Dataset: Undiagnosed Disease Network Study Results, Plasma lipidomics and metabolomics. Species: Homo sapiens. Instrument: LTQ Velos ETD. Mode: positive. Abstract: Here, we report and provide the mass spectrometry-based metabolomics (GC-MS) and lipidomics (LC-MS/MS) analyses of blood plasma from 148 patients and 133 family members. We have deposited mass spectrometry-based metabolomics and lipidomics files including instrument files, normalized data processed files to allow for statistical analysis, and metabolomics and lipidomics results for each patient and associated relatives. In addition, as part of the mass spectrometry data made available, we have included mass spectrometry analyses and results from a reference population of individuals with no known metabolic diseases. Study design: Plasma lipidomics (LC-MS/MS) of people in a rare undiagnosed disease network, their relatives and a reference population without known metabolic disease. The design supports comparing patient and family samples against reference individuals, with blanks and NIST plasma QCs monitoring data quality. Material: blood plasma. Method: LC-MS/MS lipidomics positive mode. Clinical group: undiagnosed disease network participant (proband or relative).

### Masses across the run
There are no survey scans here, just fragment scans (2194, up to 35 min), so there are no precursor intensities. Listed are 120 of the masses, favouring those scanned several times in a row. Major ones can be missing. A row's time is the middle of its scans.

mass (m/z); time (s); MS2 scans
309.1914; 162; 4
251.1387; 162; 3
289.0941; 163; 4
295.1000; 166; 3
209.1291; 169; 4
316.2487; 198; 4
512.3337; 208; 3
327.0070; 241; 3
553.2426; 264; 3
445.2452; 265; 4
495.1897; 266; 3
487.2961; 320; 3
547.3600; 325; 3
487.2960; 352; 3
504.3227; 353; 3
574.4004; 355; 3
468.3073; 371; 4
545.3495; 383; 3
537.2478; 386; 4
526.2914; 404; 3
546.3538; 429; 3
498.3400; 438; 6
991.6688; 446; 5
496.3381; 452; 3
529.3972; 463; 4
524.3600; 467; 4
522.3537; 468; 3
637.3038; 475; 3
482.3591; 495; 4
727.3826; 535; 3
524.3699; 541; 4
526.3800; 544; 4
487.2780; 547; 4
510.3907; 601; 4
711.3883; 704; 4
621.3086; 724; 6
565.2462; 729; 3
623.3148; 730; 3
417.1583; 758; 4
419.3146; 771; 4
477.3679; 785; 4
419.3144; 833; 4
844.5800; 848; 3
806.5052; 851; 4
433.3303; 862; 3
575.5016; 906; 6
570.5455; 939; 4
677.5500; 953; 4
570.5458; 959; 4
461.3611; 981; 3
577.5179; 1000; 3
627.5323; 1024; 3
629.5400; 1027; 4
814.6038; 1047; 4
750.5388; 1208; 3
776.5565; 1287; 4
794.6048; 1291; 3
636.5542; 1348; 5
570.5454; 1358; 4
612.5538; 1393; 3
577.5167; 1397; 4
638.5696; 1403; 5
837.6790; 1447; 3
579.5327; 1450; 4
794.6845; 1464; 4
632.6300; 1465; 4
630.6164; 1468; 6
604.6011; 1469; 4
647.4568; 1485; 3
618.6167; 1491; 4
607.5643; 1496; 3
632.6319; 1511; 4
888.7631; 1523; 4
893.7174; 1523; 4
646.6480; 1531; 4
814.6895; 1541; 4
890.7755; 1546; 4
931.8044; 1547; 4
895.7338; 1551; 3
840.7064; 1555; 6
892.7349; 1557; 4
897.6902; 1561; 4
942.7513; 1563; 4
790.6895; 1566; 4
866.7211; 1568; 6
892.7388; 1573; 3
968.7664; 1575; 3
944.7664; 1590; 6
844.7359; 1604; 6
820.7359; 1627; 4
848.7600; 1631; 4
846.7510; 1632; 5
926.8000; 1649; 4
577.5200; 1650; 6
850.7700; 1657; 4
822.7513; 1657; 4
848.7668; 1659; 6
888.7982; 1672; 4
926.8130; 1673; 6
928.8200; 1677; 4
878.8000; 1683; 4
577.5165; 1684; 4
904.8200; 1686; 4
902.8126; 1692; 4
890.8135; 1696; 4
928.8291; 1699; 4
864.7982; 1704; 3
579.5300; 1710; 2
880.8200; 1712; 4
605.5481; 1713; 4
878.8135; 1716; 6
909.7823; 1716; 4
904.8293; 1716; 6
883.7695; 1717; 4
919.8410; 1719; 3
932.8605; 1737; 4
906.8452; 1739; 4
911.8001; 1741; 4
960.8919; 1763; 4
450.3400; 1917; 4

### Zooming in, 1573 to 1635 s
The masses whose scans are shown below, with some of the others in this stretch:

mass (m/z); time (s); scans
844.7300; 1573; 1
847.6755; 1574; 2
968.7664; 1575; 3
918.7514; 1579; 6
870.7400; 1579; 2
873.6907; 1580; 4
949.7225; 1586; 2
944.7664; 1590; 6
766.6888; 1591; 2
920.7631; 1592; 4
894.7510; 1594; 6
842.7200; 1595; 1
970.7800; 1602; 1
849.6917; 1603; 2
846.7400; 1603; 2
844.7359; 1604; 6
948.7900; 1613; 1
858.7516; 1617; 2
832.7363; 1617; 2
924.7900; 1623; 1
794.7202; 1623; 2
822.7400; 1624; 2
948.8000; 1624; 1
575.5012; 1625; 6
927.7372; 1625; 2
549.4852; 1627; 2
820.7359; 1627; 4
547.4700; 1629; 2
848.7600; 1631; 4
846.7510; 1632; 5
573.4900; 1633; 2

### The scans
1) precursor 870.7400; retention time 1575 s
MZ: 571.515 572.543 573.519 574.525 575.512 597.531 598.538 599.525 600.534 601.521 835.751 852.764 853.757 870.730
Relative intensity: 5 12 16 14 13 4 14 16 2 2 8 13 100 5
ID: Tentative composition C55H98NO6+. The selected precursor is its M+2 isotope peak.

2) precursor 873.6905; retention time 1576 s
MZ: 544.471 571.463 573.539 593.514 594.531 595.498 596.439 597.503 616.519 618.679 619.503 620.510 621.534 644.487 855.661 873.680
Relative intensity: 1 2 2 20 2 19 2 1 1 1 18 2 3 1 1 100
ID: Tentative composition C55H94NaO6+.
Annotated peaks:
573.539 C42H69+
593.514 C37H69O5+
594.531 C39H71NaO2+•
619.503 C40H68NaO3+

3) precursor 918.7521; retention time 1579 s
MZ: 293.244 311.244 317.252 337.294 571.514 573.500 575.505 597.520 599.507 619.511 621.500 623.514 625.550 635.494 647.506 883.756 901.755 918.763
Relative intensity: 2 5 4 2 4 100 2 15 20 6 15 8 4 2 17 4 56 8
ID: Tentative composition C59H100NO6+.
Annotated peaks:
573.500 C41H65O+
599.507 C42H65NO+•
918.763 precursor

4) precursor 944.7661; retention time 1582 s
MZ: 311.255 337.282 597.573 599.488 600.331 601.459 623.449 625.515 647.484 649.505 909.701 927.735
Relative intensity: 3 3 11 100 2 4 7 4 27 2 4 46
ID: Tentative composition C61H102NO6+. Confidence 0.82.
Annotated peaks:
599.488 C38H65NO4+•
601.459 C41H61O3+

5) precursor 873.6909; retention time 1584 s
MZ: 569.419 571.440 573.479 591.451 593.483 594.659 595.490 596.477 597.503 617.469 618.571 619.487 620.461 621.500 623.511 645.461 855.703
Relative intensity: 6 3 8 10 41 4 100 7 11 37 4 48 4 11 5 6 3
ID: Tentative composition C55H94NaO6+. This scan alone may not settle the call.

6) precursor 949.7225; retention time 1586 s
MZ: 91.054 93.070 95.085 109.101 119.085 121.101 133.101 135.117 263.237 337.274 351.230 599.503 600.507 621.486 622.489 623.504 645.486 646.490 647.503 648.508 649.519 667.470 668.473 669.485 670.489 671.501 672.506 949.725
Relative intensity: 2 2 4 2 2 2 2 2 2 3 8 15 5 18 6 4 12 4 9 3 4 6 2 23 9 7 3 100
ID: Ion C61H98NaO6+, likely [M+Na]+ of C61H98O6; structure open. Confidence 0.94. Likely class: Glycerolipids.
Annotated peaks:
91.054 C7H7+
93.070 C7H9+
95.085 C7H11+
109.101 C8H13+
119.085 C9H11+
121.101 C9H13+
133.101 C10H13+
135.117 C10H15+
263.237 C18H31O+
337.274 C21H37O3+
351.230 C22H32NaO2+
599.503 C39H67O4+
623.504 C41H67O4+
647.503 C43H67O4+
649.519 C43H69O4+
949.725 precursor

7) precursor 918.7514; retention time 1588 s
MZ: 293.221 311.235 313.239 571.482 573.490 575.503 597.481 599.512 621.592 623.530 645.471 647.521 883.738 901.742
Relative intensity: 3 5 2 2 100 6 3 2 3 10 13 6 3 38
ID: The ion is C59H100NO6+. Confidence 0.98. Likely class: Glycerolipids. This scan alone may not settle the call.
Annotated peaks:
311.235 C22H31O+
573.490 C40H63NO+•
575.503 C37H67O4+
647.521 C40H71O6+

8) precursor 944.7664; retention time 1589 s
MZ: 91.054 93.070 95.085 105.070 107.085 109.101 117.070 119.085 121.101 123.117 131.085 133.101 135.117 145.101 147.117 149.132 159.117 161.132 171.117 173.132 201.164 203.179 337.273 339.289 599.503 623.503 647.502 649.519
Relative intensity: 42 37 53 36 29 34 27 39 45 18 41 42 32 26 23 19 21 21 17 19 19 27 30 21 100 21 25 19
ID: Appears at about the same time as scan 6, and the two masses fit one molecule, C61H98O6, as [M+Na]+ there and [M+NH4]+ here. Level 3: TG 58:10 | C61H98O6 | [M+NH4]+. Sum composition; the individual chains are not resolved.
Annotated peaks:
91.054 C7H7+
93.070 C7H9+
95.085 C7H11+
105.070 C8H9+
107.085 C8H11+
109.101 C8H13+
117.070 C9H9+
119.085 C9H11+
121.101 C9H13+
123.117 C9H15+
131.085 C10H11+
133.101 C10H13+
135.117 C10H15+
145.101 C11H13+
147.117 C11H15+
149.132 C11H17+
159.117 C12H15+
161.132 C12H17+
171.117 C13H15+
173.132 C13H17+
201.164 C15H21+
203.179 C15H23+
337.273 C21H37O3+
339.289 C21H39O3+
599.503 C39H67O4+
623.503 C41H67O4+
647.502 C43H67O4+
649.519 C43H69O4+

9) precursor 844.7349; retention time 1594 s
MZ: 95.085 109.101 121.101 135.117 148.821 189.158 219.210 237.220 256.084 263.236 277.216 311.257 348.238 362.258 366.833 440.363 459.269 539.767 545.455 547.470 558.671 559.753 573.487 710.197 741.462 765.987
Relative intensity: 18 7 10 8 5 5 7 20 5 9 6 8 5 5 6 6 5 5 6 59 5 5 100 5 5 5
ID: Lipid: TG 50:4 (C53H94O6, [M+NH4]+). Sum composition; the individual chains are not resolved.
Annotated peaks:
95.085 C7H11+
109.101 C8H13+
121.101 C9H13+
135.117 C10H15+
219.210 C16H27+
237.220 C16H29O+
263.236 C18H31O+
277.216 C18H29O2+
311.257 C19H35O3+
348.238 C17H34NO6+
545.455 C35H61O4+
547.470 C35H63O4+
573.487 C37H65O4+

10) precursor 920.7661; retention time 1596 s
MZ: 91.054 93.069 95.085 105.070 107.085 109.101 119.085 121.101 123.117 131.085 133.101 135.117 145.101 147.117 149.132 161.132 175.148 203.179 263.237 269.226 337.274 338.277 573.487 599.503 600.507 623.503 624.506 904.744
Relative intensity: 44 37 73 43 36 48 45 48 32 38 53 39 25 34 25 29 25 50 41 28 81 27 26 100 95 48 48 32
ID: triacylglycerol; TG 56:8; C59H98O6; [M+NH4]+.
Annotated peaks:
91.054 C7H7+
93.069 C7H9+
95.085 C7H11+
105.070 C8H9+
107.085 C8H11+
109.101 C8H13+
119.085 C9H11+
121.101 C9H13+
123.117 C9H15+
131.085 C10H11+
133.101 C10H13+
135.117 C10H15+
145.101 C11H13+
147.117 C11H15+
149.132 C11H17+
161.132 C12H17+
175.148 C13H19+
203.179 C15H23+
263.237 C18H31O+
269.226 C20H29+
337.274 C21H37O3+
573.487 C37H65O4+
599.503 C39H67O4+
623.503 C41H67O4+

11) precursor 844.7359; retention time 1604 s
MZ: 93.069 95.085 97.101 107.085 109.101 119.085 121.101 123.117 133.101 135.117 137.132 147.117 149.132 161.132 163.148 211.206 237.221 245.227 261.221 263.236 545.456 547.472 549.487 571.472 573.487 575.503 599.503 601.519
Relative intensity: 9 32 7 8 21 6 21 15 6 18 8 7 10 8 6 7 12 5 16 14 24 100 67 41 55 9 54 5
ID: Lipid: TG 50:4 (C53H94O6, [M+NH4]+).
Annotated peaks:
93.069 C7H9+
95.085 C7H11+
97.101 C7H13+
107.085 C8H11+
109.101 C8H13+
119.085 C9H11+
121.101 C9H13+
123.117 C9H15+
133.101 C10H13+
135.117 C10H15+
137.132 C10H17+
147.117 C11H15+
149.132 C11H17+
161.132 C12H17+
163.148 C12H19+
211.206 C14H27O+
237.221 C16H29O+
245.227 C18H29+
261.221 C18H29O+
263.236 C18H31O+
545.456 C35H61O4+
547.472 C35H63O4+
549.487 C35H65O4+
571.472 C37H63O4+
573.487 C37H65O4+
575.503 C37H67O4+
599.503 C39H67O4+
601.519 C39H69O4+

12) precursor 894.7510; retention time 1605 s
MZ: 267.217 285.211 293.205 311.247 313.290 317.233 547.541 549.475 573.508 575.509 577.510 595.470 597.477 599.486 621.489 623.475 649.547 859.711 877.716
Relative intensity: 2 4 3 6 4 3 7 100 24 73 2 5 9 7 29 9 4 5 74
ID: The ion is C57H100NO6+. Confidence 1.00. Likely class: Glycerolipids.
Annotated peaks:
313.290 C23H37+
549.475 C34H63NO4+•
573.508 C34H69O6+
595.470 C39H63O4+
621.489 C41H65O4+

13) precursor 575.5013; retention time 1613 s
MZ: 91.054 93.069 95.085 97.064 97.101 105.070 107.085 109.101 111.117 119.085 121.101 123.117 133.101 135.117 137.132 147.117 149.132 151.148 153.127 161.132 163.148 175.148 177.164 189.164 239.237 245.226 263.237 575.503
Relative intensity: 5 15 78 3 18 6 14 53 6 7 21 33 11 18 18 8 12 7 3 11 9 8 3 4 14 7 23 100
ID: The ion is C37H67O4+. Confidence 0.99. Likely class: Glycerolipids.
Annotated peaks:
91.054 C7H7+
93.069 C7H9+
95.085 C7H11+
97.101 C7H13+
105.070 C8H9+
107.085 C8H11+
109.101 C8H13+
111.117 C8H15+
119.085 C9H11+
121.101 C9H13+
123.117 C9H15+
133.101 C10H13+
135.117 C10H15+
137.132 C10H17+
147.117 C11H15+
149.132 C11H17+
151.148 C11H19+
153.127 C10H17O+
161.132 C12H17+
163.148 C12H19+
175.148 C13H19+
177.164 C13H21+
189.164 C14H21+
239.237 C16H31O+
245.226 C18H29+
263.237 C18H31O+
575.503 precursor

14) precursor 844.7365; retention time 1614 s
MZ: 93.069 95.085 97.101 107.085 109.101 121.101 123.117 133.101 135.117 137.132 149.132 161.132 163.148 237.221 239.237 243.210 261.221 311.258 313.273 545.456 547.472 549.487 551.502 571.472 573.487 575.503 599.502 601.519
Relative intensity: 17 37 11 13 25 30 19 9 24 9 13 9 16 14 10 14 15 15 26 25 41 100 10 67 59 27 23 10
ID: Lipid: TG 50:4 (C53H94O6, [M+NH4]+). Sum composition; the individual chains are not resolved.
Annotated peaks:
93.069 C7H9+
95.085 C7H11+
97.101 C7H13+
107.085 C8H11+
109.101 C8H13+
121.101 C9H13+
123.117 C9H15+
133.101 C10H13+
135.117 C10H15+
137.132 C10H17+
149.132 C11H17+
161.132 C12H17+
163.148 C12H19+
237.221 C16H29O+
239.237 C16H31O+
243.210 C18H27+
261.221 C18H29O+
311.258 C19H35O3+
313.273 C19H37O3+
545.456 C35H61O4+
547.472 C35H63O4+
549.487 C35H65O4+
551.502 C35H67O4+
571.472 C37H63O4+
573.487 C37H65O4+
575.503 C37H67O4+
599.502 C39H67O4+
601.519 C39H69O4+

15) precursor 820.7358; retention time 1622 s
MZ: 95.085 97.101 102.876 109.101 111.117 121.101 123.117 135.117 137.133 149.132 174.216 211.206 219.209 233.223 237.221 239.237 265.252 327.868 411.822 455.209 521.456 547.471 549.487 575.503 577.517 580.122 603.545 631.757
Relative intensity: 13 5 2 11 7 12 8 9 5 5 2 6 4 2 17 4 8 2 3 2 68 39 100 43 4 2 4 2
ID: triacylglycerol; TG 48:2; C51H94O6; [M+NH4]+.
Annotated peaks:
95.085 C7H11+
97.101 C7H13+
109.101 C8H13+
111.117 C8H15+
121.101 C9H13+
123.117 C9H15+
135.117 C10H15+
149.132 C11H17+
211.206 C14H27O+
237.221 C16H29O+
239.237 C16H31O+
265.252 C18H33O+
521.456 C33H61O4+
547.471 C35H63O4+
549.487 C35H65O4+
575.503 C37H67O4+
577.517 C37H69O4+

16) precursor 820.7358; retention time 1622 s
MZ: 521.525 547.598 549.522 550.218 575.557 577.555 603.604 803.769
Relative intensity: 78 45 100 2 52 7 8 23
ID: The ion is C51H98NO6+. This scan alone may not settle the call.

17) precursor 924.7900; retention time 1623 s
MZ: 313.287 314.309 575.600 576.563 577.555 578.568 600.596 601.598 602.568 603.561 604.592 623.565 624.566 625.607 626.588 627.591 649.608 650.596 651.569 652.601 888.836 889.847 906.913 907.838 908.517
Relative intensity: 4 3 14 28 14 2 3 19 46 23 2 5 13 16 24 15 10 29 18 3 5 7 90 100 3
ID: The ion is C59H104NO6+. The selected precursor is its M+2 isotope peak.

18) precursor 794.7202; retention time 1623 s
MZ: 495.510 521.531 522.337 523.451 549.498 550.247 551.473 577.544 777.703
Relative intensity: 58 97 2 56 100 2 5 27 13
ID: Tentative composition C49H96NO6+.

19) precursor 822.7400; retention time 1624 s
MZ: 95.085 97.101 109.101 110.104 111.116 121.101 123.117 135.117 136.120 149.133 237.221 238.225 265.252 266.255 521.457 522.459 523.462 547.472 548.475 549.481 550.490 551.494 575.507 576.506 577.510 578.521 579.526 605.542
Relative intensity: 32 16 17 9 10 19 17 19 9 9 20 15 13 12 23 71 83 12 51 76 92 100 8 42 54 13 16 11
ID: Tentative composition C51H98NO6+. The selected precursor is its M+2 isotope peak.

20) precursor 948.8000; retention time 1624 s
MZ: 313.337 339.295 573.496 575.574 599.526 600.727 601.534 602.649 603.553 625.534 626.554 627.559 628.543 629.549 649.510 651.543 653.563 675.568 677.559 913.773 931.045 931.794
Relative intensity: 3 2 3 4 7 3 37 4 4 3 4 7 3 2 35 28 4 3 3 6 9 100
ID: Tentative composition C61H106NO6+. Confidence 0.90. Likely class: Glycerolipids.
Annotated peaks:
601.534 C43H69O+
603.553 C36H75O6+
651.543 C39H73NO6+•
931.794 C61H105NO5+•

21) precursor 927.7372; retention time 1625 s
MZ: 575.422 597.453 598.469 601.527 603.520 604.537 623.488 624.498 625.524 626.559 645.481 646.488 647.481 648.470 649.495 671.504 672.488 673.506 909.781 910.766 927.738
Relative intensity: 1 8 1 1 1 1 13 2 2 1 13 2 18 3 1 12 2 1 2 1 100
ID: Tentative composition C59H100NaO6+.

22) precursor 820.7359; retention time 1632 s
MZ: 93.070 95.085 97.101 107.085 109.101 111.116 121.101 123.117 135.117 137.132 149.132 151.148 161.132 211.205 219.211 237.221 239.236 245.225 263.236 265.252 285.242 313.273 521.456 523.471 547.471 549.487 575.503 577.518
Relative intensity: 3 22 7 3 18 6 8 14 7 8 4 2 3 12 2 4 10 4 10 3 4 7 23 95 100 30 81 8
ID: triacylglycerol; TG 48:2; C51H94O6; [M+NH4]+.
Annotated peaks:
95.085 C7H11+
97.101 C7H13+
109.101 C8H13+
111.116 C8H15+
121.101 C9H13+
123.117 C9H15+
135.117 C10H15+
137.132 C10H17+
149.132 C11H17+
211.205 C14H27O+
239.236 C16H31O+
245.225 C18H29+
263.236 C18H31O+
285.242 C17H33O3+
313.273 C19H37O3+
521.456 C33H61O4+
523.471 C33H63O4+
547.471 C35H63O4+
549.487 C35H65O4+
575.503 C37H67O4+
577.518 C37H69O4+

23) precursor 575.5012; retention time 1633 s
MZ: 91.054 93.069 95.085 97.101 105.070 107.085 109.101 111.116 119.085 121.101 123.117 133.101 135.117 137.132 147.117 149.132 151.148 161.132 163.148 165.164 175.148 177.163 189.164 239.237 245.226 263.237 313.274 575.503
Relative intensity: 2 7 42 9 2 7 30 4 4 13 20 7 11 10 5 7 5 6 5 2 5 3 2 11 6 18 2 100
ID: The ion is C37H67O4+. Confidence 0.99.
Annotated peaks:
91.054 C7H7+
93.069 C7H9+
95.085 C7H11+
97.101 C7H13+
105.070 C8H9+
107.085 C8H11+
109.101 C8H13+
111.116 C8H15+
119.085 C9H11+
121.101 C9H13+
123.117 C9H15+
133.101 C10H13+
135.117 C10H15+
137.132 C10H17+
147.117 C11H15+
149.132 C11H17+
151.148 C11H19+
161.132 C12H17+
163.148 C12H19+
165.164 C12H21+
175.148 C13H19+
177.163 C13H21+
189.164 C14H21+
239.237 C16H31O+
245.226 C18H29+
263.237 C18H31O+
313.274 C19H37O3+
575.503 precursor

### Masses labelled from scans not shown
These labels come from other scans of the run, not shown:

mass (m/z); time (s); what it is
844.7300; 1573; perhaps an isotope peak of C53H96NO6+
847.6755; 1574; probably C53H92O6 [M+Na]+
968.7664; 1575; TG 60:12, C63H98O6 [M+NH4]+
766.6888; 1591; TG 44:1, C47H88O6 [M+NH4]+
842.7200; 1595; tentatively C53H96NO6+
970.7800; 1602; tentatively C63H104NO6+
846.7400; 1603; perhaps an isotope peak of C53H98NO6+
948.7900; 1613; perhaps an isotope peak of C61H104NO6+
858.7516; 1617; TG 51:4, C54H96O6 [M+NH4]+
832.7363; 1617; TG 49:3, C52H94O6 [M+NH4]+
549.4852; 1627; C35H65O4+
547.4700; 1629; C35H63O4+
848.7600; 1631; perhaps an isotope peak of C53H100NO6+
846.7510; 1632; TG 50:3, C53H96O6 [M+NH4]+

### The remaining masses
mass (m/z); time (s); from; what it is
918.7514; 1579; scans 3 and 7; tentatively C59H100NO6+
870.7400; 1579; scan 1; perhaps an isotope peak of C55H98NO6+
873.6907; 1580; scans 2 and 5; tentatively C55H94NaO6+
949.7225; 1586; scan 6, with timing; probably [M+Na]+ of the molecule that gives 944.7664 (TG 58:10)
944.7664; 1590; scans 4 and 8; TG 58:10, C61H98O6 [M+NH4]+
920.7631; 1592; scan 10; TG 56:8, C59H98O6 [M+NH4]+
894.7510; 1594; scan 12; C57H100NO6+
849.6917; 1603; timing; probably [M+Na]+ of the molecule that gives 844.7359 (TG 50:4)
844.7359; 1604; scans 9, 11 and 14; TG 50:4, C53H94O6 [M+NH4]+
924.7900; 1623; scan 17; perhaps an isotope peak of C59H104NO6+
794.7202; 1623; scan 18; tentatively C49H96NO6+
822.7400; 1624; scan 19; perhaps an isotope peak of C51H98NO6+
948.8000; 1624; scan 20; tentatively C61H106NO6+
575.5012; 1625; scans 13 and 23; C37H67O4+
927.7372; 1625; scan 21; tentatively C59H100NaO6+
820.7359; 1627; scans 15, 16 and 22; TG 48:2, C51H94O6 [M+NH4]+
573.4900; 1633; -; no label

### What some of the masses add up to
- At 1590 s, 2 masses probably come from one molecule, TG 58:10 (C61H98O6): 944.7664 [M+NH4]+ and 949.7225 [M+Na]+.
- At 1604 s, 2 masses probably come from one molecule, TG 50:4 (C53H94O6): 844.7359 [M+NH4]+ and 849.6917 [M+Na]+.